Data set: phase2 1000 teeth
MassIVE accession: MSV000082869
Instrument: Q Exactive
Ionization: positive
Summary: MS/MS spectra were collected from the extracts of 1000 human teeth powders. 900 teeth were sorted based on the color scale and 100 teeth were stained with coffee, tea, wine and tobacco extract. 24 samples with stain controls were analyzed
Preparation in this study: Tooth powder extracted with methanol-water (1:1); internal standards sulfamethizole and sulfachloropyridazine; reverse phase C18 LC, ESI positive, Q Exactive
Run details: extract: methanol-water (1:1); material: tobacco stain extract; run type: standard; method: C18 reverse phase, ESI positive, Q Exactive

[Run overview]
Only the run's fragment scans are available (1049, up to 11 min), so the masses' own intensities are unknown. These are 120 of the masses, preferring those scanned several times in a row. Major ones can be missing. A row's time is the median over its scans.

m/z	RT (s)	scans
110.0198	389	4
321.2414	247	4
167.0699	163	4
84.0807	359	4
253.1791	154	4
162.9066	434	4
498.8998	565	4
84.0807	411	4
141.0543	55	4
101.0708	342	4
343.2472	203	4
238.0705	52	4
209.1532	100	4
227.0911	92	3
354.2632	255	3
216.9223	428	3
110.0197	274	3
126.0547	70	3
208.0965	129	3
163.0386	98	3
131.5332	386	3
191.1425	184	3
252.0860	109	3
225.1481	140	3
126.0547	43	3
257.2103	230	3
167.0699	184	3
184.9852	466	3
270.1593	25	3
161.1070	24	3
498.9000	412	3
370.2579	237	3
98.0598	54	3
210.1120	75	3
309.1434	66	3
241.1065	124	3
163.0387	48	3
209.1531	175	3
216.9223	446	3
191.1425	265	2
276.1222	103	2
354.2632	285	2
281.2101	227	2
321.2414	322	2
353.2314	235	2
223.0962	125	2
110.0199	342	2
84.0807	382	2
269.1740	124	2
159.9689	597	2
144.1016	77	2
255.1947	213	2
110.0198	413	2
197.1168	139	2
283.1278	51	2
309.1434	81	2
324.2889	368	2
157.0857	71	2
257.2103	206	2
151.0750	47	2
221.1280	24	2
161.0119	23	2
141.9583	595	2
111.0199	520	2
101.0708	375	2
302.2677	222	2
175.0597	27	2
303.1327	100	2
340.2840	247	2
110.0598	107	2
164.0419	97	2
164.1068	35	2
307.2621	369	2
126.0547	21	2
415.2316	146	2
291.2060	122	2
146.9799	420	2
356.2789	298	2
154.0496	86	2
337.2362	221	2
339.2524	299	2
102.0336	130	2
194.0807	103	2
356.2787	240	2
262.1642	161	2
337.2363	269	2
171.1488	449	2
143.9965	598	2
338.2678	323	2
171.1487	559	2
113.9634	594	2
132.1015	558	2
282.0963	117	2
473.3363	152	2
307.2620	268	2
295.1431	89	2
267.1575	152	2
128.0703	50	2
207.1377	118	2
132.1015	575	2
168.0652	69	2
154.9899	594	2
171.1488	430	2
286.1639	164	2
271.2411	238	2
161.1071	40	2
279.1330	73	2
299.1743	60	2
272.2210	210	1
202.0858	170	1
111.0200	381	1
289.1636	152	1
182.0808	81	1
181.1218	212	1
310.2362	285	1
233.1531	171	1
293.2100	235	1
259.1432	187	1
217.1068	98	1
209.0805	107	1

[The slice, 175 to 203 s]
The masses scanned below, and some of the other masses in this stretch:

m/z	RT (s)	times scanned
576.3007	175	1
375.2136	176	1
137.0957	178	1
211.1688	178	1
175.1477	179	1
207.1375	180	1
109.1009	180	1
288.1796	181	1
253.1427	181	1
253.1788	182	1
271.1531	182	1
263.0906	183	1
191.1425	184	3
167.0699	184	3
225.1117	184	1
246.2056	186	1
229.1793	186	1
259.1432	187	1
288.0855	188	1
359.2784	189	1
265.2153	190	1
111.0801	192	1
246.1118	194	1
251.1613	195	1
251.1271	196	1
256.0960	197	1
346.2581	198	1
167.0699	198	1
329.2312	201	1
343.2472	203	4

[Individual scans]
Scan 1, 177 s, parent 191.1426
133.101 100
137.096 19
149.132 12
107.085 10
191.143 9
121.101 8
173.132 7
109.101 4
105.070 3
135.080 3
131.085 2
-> Composition C13H19O+; not identified further.
Annotated peaks:
- 191.143 precursor
- 173.132 C13H17+ loss of H2O
- 149.132 C11H17+ loss of C2H2O
- 137.096 C9H13O+ loss of C4H6
- 133.101 C10H13+ loss of C3H6O
- 121.101 C9H13+ loss of C4H6O
- 109.101 C8H13+ loss of C5H6O
- 107.085 C8H11+ loss of C5H8O

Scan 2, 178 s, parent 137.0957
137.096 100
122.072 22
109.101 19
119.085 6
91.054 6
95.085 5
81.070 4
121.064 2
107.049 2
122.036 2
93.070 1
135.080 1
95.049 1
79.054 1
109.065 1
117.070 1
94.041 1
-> Composition C9H13O+; not identified further.
Annotated peaks:
- 137.096 precursor
- 122.072 C8H10O+•
- 121.064 C8H9O+ loss of CH4
- 119.085 C9H11+ loss of H2O
- 109.101 C8H13+ loss of CO
- 107.049 C7H7O+ loss of C2H6
- 95.085 C7H11+ loss of C2H2O
- 93.070 C7H9+ loss of C2H4O
- 91.054 C7H7+ loss of C2H6O
- 81.070 C6H9+ loss of C3H4O

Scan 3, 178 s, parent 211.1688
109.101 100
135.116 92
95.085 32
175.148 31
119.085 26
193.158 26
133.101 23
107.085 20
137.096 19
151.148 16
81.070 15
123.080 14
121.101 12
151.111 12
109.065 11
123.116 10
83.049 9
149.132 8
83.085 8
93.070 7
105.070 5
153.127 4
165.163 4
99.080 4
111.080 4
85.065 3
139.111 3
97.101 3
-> Composition C13H23O2+; not identified further.
Annotated peaks:
- 193.158 C13H21O+ loss of H2O
- 175.148 C13H19+ loss of 2 H2O
- 165.163 C12H21+ loss of CH2O2
- 153.127 C10H17O+ loss of C3H6O
- 151.148 C11H19+ loss of C2H4O2
- 151.111 C10H15O+ loss of C3H8O
- 149.132 C11H17+ loss of C2H6O2
- 137.096 C9H13O+ loss of C4H10O
- 135.116 C10H15+ loss of C3H8O2
- 133.101 C10H13+
- 123.116 C9H15+ loss of C4H8O2
- 123.080 C8H11O+ loss of C5H12O
- 121.101 C9H13+ loss of C4H10O2
- 109.101 C8H13+ loss of C5H10O2
- 109.065 C7H9O+ loss of C6H14O
- 107.085 C8H11+ loss of C5H12O2
- 105.070 C8H9+
- 99.080 C6H11O+ loss of C7H12O
- 95.085 C7H11+ loss of C6H12O2
- 93.070 C7H9+ loss of C6H14O2
- 83.085 C6H11+ loss of C7H12O2
- 83.049 C5H7O+ loss of C8H16O
- 81.070 C6H9+ loss of C7H14O2

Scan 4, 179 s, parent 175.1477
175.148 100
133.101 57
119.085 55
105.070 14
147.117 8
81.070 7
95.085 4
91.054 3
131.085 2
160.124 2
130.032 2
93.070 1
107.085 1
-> Composition C13H19+; not identified further.
Annotated peaks:
- 175.148 precursor
- 147.117 C11H15+ loss of C2H4
- 133.101 C10H13+ loss of C3H6
- 131.085 C10H11+ loss of C3H8
- 119.085 C9H11+ loss of C4H8
- 105.070 C8H9+ loss of C5H10
- 95.085 C7H11+ loss of C6H8
- 91.054 C7H7+ loss of C6H12
- 81.070 C6H9+ loss of C7H10

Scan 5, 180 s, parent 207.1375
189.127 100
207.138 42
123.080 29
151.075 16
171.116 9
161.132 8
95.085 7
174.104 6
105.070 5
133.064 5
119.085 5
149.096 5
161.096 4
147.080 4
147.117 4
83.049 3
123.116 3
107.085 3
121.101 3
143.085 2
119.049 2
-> Composition C13H19O2+; not identified further.
Annotated peaks:
- 207.138 precursor
- 189.127 C13H17O+ loss of H2O
- 171.116 C13H15+ loss of 2 H2O
- 161.132 C12H17+ loss of CH2O2
- 151.075 C9H11O2+ loss of C4H8
- 149.096 C10H13O+ loss of C3H6O
- 133.064 C9H9O+ loss of C4H10O
- 123.080 C8H11O+ loss of C5H8O
- 119.085 C9H11+ loss of C4H8O2
- 105.070 C8H9+ loss of C5H10O2
- 95.085 C7H11+ loss of C6H8O2

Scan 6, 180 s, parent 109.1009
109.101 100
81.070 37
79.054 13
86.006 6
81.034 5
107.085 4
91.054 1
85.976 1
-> Composition C8H13+; not identified further.
Annotated peaks:
- 109.101 precursor
- 81.070 C6H9+ loss of C2H4
- 79.054 C6H7+ loss of C2H6

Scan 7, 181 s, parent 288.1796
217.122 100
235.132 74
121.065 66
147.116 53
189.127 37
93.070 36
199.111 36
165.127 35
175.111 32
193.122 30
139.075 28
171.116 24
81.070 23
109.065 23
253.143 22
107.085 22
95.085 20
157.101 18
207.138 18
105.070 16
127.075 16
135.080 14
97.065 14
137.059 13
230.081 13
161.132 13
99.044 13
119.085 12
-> Ion C14H26NO5+, likely [M+NH4]+ of C14H22O5; structure open.
Annotated peaks:
- 253.143 C14H21O4+ loss of H2O + NH3
- 235.132 C14H19O3+ loss of 2 H2O + NH3
- 217.122 C14H17O2+
- 207.138 C13H19O2+
- 199.111 C14H15O+
- 193.122 C12H17O2+
- 189.127 C13H17O+
- 175.111 C12H15O+
- 171.116 C13H15+
- 165.127 C11H17O+ loss of C3H9NO4
- 161.132 C12H17+
- 157.101 C12H13+
- 147.116 C11H15+
- 139.075 C8H11O2+ loss of C6H15NO3
- 137.059 C8H9O2+
- 135.080 C9H11O+
- 127.075 C7H11O2+ loss of C7H15NO3
- 121.065 C8H9O+
- 119.085 C9H11+
- 109.065 C7H9O+ loss of C7H17NO4
- 107.085 C8H11+ loss of C6H15NO5
- 105.070 C8H9+
- 99.044 C5H7O2+ loss of C9H19NO3
- 97.065 C6H9O+ loss of C8H17NO4
- 95.085 C7H11+ loss of C7H15NO5
- 93.070 C7H9+ loss of C7H17NO5
- 81.070 C6H9+

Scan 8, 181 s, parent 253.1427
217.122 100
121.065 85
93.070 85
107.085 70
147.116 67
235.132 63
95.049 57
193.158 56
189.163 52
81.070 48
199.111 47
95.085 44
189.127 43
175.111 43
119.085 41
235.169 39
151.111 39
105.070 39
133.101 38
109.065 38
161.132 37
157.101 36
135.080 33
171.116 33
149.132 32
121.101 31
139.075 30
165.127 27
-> Elutes with scan 7, and the two masses fit one molecule, C14H22O5, as [M+NH4]+ there and [M+H-H2O]+ here. That would make the ion C14H21O4+.
Annotated peaks:
- 235.132 C14H19O3+ loss of H2O
- 217.122 C14H17O2+ loss of 2 H2O
- 199.111 C14H15O+ loss of 3 H2O
- 189.127 C13H17O+ loss of CH2O2 + H2O
- 175.111 C12H15O+ loss of C2H6O3
- 171.116 C13H15+
- 165.127 C11H17O+ loss of C3H4O3
- 161.132 C12H17+ loss of C2H4O4
- 157.101 C12H13+
- 151.111 C10H15O+ loss of C4H6O3
- 149.132 C11H17+ loss of C3H4O4
- 147.116 C11H15+ loss of C3H6O4
- 139.075 C8H11O2+ loss of C6H10O2
- 135.080 C9H11O+ loss of C5H10O3
- 133.101 C10H13+ loss of C4H8O4
- 121.101 C9H13+ loss of C5H8O4
- 121.065 C8H9O+ loss of C6H12O3
- 119.085 C9H11+ loss of C5H10O4
- 109.065 C7H9O+ loss of C7H12O3
- 107.085 C8H11+ loss of C6H10O4
- 105.070 C8H9+ loss of C6H12O4
- 95.085 C7H11+ loss of C7H10O4
- 95.049 C6H7O+ loss of C8H14O3
- 93.070 C7H9+ loss of C7H12O4
- 81.070 C6H9+ loss of C8H12O4

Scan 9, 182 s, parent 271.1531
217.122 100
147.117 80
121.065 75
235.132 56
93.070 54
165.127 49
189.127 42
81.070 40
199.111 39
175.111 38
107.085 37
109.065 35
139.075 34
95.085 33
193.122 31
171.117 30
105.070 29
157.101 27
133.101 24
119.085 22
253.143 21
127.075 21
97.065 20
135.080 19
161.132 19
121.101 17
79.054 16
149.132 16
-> Elutes with scan 7, and the two masses fit one molecule, C14H22O5, as [M+NH4]+ there and [M+H]+ here. So this ion is probably C14H23O5+.
Annotated peaks:
- 253.143 C14H21O4+ loss of H2O
- 235.132 C14H19O3+ loss of 2 H2O
- 217.122 C14H17O2+ loss of 3 H2O
- 199.111 C14H15O+
- 193.122 C12H17O2+ loss of C2H6O3
- 189.127 C13H17O+
- 175.111 C12H15O+
- 171.117 C13H15+
- 165.127 C11H17O+ loss of C3H6O4
- 161.132 C12H17+ loss of C2H6O5
- 157.101 C12H13+
- 149.132 C11H17+ loss of C3H6O5
- 147.117 C11H15+ loss of C3H8O5
- 139.075 C8H11O2+ loss of C6H12O3
- 135.080 C9H11O+ loss of C5H12O4
- 133.101 C10H13+ loss of C4H10O5
- 127.075 C7H11O2+ loss of C7H12O3
- 121.101 C9H13+ loss of C5H10O5
- 121.065 C8H9O+ loss of C6H14O4
- 119.085 C9H11+ loss of C5H12O5
- 109.065 C7H9O+ loss of C7H14O4
- 107.085 C8H11+ loss of C6H12O5
- 105.070 C8H9+ loss of C6H14O5
- 97.065 C6H9O+ loss of C8H14O4
- 95.085 C7H11+ loss of C7H12O5
- 93.070 C7H9+ loss of C7H14O5
- 81.070 C6H9+ loss of C8H14O5
- 79.054 C6H7+ loss of C8H16O5

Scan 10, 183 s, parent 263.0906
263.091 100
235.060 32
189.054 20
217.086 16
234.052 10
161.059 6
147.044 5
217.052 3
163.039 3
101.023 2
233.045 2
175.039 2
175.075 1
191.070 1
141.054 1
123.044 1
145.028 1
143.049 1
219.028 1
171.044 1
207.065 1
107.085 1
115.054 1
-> Composition C14H15O5+; not identified further.
Annotated peaks:
- 263.091 precursor
- 235.060 C12H11O5+ loss of C2H4
- 234.052 C12H10O5+•
- 233.045 C12H9O5+ loss of C2H6
- 217.086 C13H13O3+ loss of CH2O2
- 189.054 C11H9O3+ loss of C3H6O2
- 175.075 C11H11O2+ loss of C3H4O3
- 175.039 C10H7O3+ loss of C4H8O2
- 163.039 C9H7O3+ loss of C5H8O2
- 161.059 C10H9O2+ loss of C4H6O3
- 147.044 C9H7O2+ loss of C5H8O3
- 101.023 C4H5O3+ loss of C10H10O2

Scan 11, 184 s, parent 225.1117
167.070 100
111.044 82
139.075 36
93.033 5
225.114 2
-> Composition C12H17O4+; not identified further. Class: Phenol ethers.
Annotated peaks:
- 225.114 precursor
- 167.070 C9H11O3+ loss of C3H6O
- 139.075 C8H11O2+ loss of C4H6O2
- 111.044 C6H7O2+ loss of C6H10O2
- 93.033 C6H5O+ loss of C6H12O3

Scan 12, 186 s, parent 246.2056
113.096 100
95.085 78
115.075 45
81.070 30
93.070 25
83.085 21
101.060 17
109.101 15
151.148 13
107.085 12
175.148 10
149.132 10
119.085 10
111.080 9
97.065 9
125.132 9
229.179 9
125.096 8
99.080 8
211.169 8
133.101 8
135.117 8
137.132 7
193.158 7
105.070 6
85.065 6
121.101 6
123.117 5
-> Composition C13H28NO3+; not identified further.
Annotated peaks:
- 229.179 C13H25O3+ loss of NH3
- 211.169 C13H23O2+ loss of H2O + NH3
- 193.158 C13H21O+ loss of 2 H2O + NH3
- 175.148 C13H19+
- 151.148 C11H19+
- 149.132 C11H17+
- 137.132 C10H17+
- 135.117 C10H15+
- 133.101 C10H13+
- 125.132 C9H17+ loss of C4H11NO3
- 125.096 C8H13O+
- 123.117 C9H15+
- 121.101 C9H13+
- 119.085 C9H11+
- 115.075 C6H11O2+ loss of C7H17NO
- 113.096 C7H13O+ loss of C6H15NO2
- 111.080 C7H11O+
- 109.101 C8H13+
- 107.085 C8H11+
- 105.070 C8H9+
- 101.060 C5H9O2+ loss of C8H19NO
- 99.080 C6H11O+ loss of C7H17NO2
- 97.065 C6H9O+
- 95.085 C7H11+
- 93.070 C7H9+
- 85.065 C5H9O+ loss of C8H19NO2
- 83.085 C6H11+ loss of C7H17NO3
- 81.070 C6H9+

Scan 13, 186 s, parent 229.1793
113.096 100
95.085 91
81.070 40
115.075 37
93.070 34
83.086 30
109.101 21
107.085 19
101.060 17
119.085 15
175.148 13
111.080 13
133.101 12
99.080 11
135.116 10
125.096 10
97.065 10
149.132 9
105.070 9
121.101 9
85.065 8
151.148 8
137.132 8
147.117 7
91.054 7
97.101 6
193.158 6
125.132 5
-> Ion C13H25O3+, likely [M+H]+ of C13H24O3; structure open.
Annotated peaks:
- 193.158 C13H21O+ loss of 2 H2O
- 175.148 C13H19+ loss of 3 H2O
- 151.148 C11H19+ loss of C2H6O3
- 149.132 C11H17+
- 147.117 C11H15+
- 137.132 C10H17+ loss of C3H8O3
- 135.116 C10H15+
- 133.101 C10H13+
- 125.132 C9H17+ loss of C4H8O3
- 125.096 C8H13O+ loss of C5H12O2
- 121.101 C9H13+
- 119.085 C9H11+
- 115.075 C6H11O2+ loss of C7H14O
- 113.096 C7H13O+ loss of C6H12O2
- 111.080 C7H11O+ loss of C6H14O2
- 109.101 C8H13+ loss of C5H12O3
- 107.085 C8H11+
- 105.070 C8H9+
- 101.060 C5H9O2+ loss of C8H16O
- 99.080 C6H11O+ loss of C7H14O2
- 97.101 C7H13+ loss of C6H12O3
- 97.065 C6H9O+ loss of C7H16O2
- 95.085 C7H11+ loss of C6H14O3
- 93.070 C7H9+
- 91.054 C7H7+
- 85.065 C5H9O+ loss of C8H16O2
- 83.086 C6H11+ loss of C7H14O3
- 81.070 C6H9+ loss of C7H16O3

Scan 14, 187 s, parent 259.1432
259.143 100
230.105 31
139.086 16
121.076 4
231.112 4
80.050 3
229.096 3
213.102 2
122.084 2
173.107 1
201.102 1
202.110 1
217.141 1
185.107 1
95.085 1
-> Ion C15H19N2O2+, likely [M+H]+ of C15H18N2O2; structure open.
Annotated peaks:
- 259.143 precursor
- 231.112 C13H15N2O2+ loss of C2H4
- 230.105 C13H14N2O2+•
- 229.096 C13H13N2O2+ loss of C2H6
- 213.102 C13H13N2O+ loss of C2H6O
- 139.086 C7H11N2O+ loss of C8H8O
- 121.076 C7H9N2+ loss of C8H10O2
- 80.050 C5H6N+ loss of C10H13NO2

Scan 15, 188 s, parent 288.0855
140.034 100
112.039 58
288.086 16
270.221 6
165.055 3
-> Ranked ion formulas (unconfirmed): C15H14NO5+, score 0.87. If right, neutral C15H13NO5, [M+H]+. Assuming C15H14NO5+: fragment formulas: 140.034 C6H6NO3+, 112.039 C5H6NO2+. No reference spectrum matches.

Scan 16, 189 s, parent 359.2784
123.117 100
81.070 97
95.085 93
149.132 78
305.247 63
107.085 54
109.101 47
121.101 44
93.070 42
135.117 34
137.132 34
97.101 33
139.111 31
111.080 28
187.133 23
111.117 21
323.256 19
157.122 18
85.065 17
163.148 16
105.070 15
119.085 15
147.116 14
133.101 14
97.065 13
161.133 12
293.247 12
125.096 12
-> Ion C20H39O5+, likely [M+H]+ of C20H38O5; structure open.
Annotated peaks:
- 305.247 C20H33O2+ loss of 3 H2O
- 293.247 C19H33O2+
- 187.133 C10H19O3+ loss of C10H20O2
- 163.148 C12H19+
- 161.133 C12H17+
- 157.122 C9H17O2+
- 149.132 C11H17+
- 147.116 C11H15+
- 139.111 C9H15O+
- 137.132 C10H17+
- 135.117 C10H15+
- 133.101 C10H13+
- 125.096 C8H13O+
- 123.117 C9H15+
- 121.101 C9H13+
- 119.085 C9H11+
- 111.117 C8H15+
- 111.080 C7H11O+
- 109.101 C8H13+
- 107.085 C8H11+
- 105.070 C8H9+
- 97.101 C7H13+
- 97.065 C6H9O+
- 95.085 C7H11+
- 93.070 C7H9+
- 85.065 C5H9O+
- 81.070 C6H9+

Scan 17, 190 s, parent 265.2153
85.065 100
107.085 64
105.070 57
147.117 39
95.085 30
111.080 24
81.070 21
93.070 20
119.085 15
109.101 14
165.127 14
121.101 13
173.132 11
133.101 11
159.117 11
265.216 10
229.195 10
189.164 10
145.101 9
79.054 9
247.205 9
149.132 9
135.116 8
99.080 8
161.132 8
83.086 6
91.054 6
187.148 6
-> Composition C17H29O2+; not identified further.
Annotated peaks:
- 265.216 precursor
- 247.205 C17H27O+ loss of H2O
- 229.195 C17H25+ loss of 2 H2O
- 189.164 C14H21+ loss of C3H8O2
- 187.148 C14H19+
- 165.127 C11H17O+ loss of C6H12O
- 161.132 C12H17+ loss of C5H12O2
- 149.132 C11H17+ loss of C6H12O2
- 147.117 C11H15+ loss of C6H14O2
- 145.101 C11H13+
- 135.116 C10H15+ loss of C7H14O2
- 133.101 C10H13+ loss of C7H16O2
- 121.101 C9H13+ loss of C8H16O2
- 119.085 C9H11+ loss of C8H18O2
- 111.080 C7H11O+ loss of C10H18O
- 109.101 C8H13+ loss of C9H16O2
- 107.085 C8H11+ loss of C9H18O2
- 105.070 C8H9+ loss of C9H20O2
- 99.080 C6H11O+ loss of C11H18O
- 95.085 C7H11+ loss of C10H18O2
- 93.070 C7H9+ loss of C10H20O2
- 91.054 C7H7+ loss of C10H22O2
- 85.065 C5H9O+ loss of C12H20O
- 83.086 C6H11+ loss of C11H18O2
- 81.070 C6H9+ loss of C11H20O2
- 79.054 C6H7+ loss of C11H22O2

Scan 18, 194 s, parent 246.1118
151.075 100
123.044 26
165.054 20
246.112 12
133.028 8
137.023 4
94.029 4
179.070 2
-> Composition C14H16NO3+; not identified further.
Annotated peaks:
- 246.112 precursor
- 165.054 C9H9O3+ loss of C5H7N
- 151.075 C9H11O2+ loss of C5H5NO
- 137.023 C7H5O3+ loss of C7H11N
- 133.028 C8H5O2+ loss of C6H11NO
- 123.044 C7H7O2+ loss of C7H9NO

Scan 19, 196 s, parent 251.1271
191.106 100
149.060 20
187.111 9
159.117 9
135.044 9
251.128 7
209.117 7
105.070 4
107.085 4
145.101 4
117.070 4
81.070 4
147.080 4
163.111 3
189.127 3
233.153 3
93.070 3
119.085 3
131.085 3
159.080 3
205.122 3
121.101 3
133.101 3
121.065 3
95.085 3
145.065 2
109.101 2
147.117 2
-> Ion C14H19O4+, likely [M+H]+ of C14H18O4; structure open.
Annotated peaks:
- 251.128 precursor
- 209.117 C12H17O3+ loss of C2H2O
- 191.106 C12H15O2+ loss of C2H4O2
- 187.111 C13H15O+ loss of CH2O2 + H2O
- 159.117 C12H15+ loss of C2H4O4
- 149.060 C9H9O2+ loss of C5H10O2
- 145.101 C11H13+ loss of C3H6O4
- 135.044 C8H7O2+ loss of C6H12O2
- 107.085 C8H11+ loss of C6H8O4
- 105.070 C8H9+ loss of C6H10O4

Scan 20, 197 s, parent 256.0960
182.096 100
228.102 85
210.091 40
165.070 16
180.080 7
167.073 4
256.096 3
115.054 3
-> Ion C15H14NO3+, likely [M+H]+ of C15H13NO3; structure open.
Annotated peaks:
- 256.096 precursor
- 228.102 C14H14NO2+ loss of CO
- 210.091 C14H12NO+ loss of CH2O2
- 182.096 C13H12N+ loss of C2H2O3
- 180.080 C13H10N+ loss of C2H4O3
- 165.070 C13H9+ loss of C2H5NO3
Candidates for C15H13NO3 [M+H]+, with the chance of each:
- O=Cc1ccc2n1C(Cc1ccccc1)C(=O)OC2: 0.31
- none of these: 0.69

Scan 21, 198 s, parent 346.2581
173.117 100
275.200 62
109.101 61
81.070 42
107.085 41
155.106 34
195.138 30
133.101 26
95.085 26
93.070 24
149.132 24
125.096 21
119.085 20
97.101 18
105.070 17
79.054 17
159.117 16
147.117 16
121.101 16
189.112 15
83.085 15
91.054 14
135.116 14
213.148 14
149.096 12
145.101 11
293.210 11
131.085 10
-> Ion C18H36NO5+, likely [M+NH4]+ of C18H32O5; structure open. Class: Fatty Acyls.
Annotated peaks:
- 293.210 C18H29O3+ loss of 2 H2O + NH3
- 275.200 C18H27O2+
- 213.148 C12H21O3+ loss of C6H15NO2
- 189.112 C9H17O4+ loss of C9H19NO
- 173.117 C9H17O3+ loss of C9H19NO2
- 159.117 C12H15+
- 155.106 C9H15O2+ loss of C9H21NO3
- 149.132 C11H17+
- 149.096 C10H13O+
- 147.117 C11H15+
- 145.101 C11H13+
- 135.116 C10H15+
- 133.101 C10H13+
- 131.085 C10H11+
- 125.096 C8H13O+
- 121.101 C9H13+
- 119.085 C9H11+
- 109.101 C8H13+
- 107.085 C8H11+
- 105.070 C8H9+
- 97.101 C7H13+
- 95.085 C7H11+
- 93.070 C7H9+
- 91.054 C7H7+
- 83.085 C6H11+
- 81.070 C6H9+
- 79.054 C6H7+

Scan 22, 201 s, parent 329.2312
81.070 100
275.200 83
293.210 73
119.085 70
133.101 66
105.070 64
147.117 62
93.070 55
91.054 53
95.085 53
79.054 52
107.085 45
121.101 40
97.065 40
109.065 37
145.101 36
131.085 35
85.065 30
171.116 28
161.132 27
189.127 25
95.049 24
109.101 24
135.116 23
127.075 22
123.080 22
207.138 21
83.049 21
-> Appears at about the same time as scan 21, and the two masses fit one molecule, C18H32O5, as [M+NH4]+ there and [M+H]+ here. A weak lead: FA 18:2;O3, C18H32O5, [M+H]+.
Annotated peaks:
- 293.210 C18H29O3+ loss of 2 H2O
- 275.200 C18H27O2+ loss of 3 H2O
- 171.116 C13H15+
- 161.132 C12H17+
- 147.117 C11H15+
- 145.101 C11H13+
- 135.116 C10H15+ loss of C8H18O5
- 133.101 C10H13+
- 131.085 C10H11+
- 127.075 C7H11O2+
- 123.080 C8H11O+
- 121.101 C9H13+
- 119.085 C9H11+
- 109.101 C8H13+
- 109.065 C7H9O+
- 107.085 C8H11+
- 105.070 C8H9+
- 97.065 C6H9O+
- 95.085 C7H11+
- 95.049 C6H7O+
- 93.070 C7H9+
- 91.054 C7H7+
- 85.065 C5H9O+
- 83.049 C5H7O+
- 81.070 C6H9+
- 79.054 C6H7+

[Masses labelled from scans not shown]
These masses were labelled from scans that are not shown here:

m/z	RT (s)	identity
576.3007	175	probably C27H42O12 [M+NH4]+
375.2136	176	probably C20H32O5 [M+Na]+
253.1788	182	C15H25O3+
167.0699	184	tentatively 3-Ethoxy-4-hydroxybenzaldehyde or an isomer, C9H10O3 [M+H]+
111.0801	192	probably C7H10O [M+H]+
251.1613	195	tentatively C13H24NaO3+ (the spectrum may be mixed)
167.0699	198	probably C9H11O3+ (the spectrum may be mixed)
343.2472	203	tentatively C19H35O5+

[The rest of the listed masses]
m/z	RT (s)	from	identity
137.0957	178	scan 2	C9H13O+
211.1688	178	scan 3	C13H23O2+
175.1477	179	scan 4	C13H19+
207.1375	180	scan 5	C13H19O2+
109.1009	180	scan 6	C8H13+
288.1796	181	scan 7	probably C14H22O5 [M+NH4]+
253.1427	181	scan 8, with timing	probably [M+H-H2O]+ of the molecule that gives 288.1796 (C14H22O5)
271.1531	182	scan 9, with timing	probably [M+H]+ of the molecule that gives 288.1796 (C14H22O5)
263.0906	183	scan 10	C14H15O5+
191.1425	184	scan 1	C13H19O+
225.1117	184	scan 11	C12H17O4+
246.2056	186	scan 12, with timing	probably [M+NH4]+ of the molecule that gives 229.1793 (C13H24O3)
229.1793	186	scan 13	probably C13H24O3 [M+H]+
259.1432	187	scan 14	probably C15H18N2O2 [M+H]+
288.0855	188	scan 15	unknown
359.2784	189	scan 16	probably C20H38O5 [M+H]+
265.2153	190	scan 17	C17H29O2+
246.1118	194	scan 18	C14H16NO3+
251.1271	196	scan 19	probably C14H18O4 [M+H]+
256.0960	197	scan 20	probably C15H13NO3 [M+H]+
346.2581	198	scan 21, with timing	probably [M+NH4]+ of the molecule that gives 329.2312 (tentatively FA 18:2;O3)
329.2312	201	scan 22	tentatively FA 18:2;O3, C18H32O5 [M+H]+

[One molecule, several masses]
- At 181 s, 3 masses probably come from one molecule, C14H22O5: 288.1796 [M+NH4]+, 271.1531 [M+H]+ and 253.1427 [M+H-H2O]+.
- At 186 s, 2 masses probably come from one molecule, C13H24O3: 229.1793 [M+H]+ and 246.2056 [M+NH4]+.
- At 201 s, 2 masses probably come from one molecule, tentatively FA 18:2;O3 (C18H32O5): 329.2312 [M+H]+ and 346.2581 [M+NH4]+.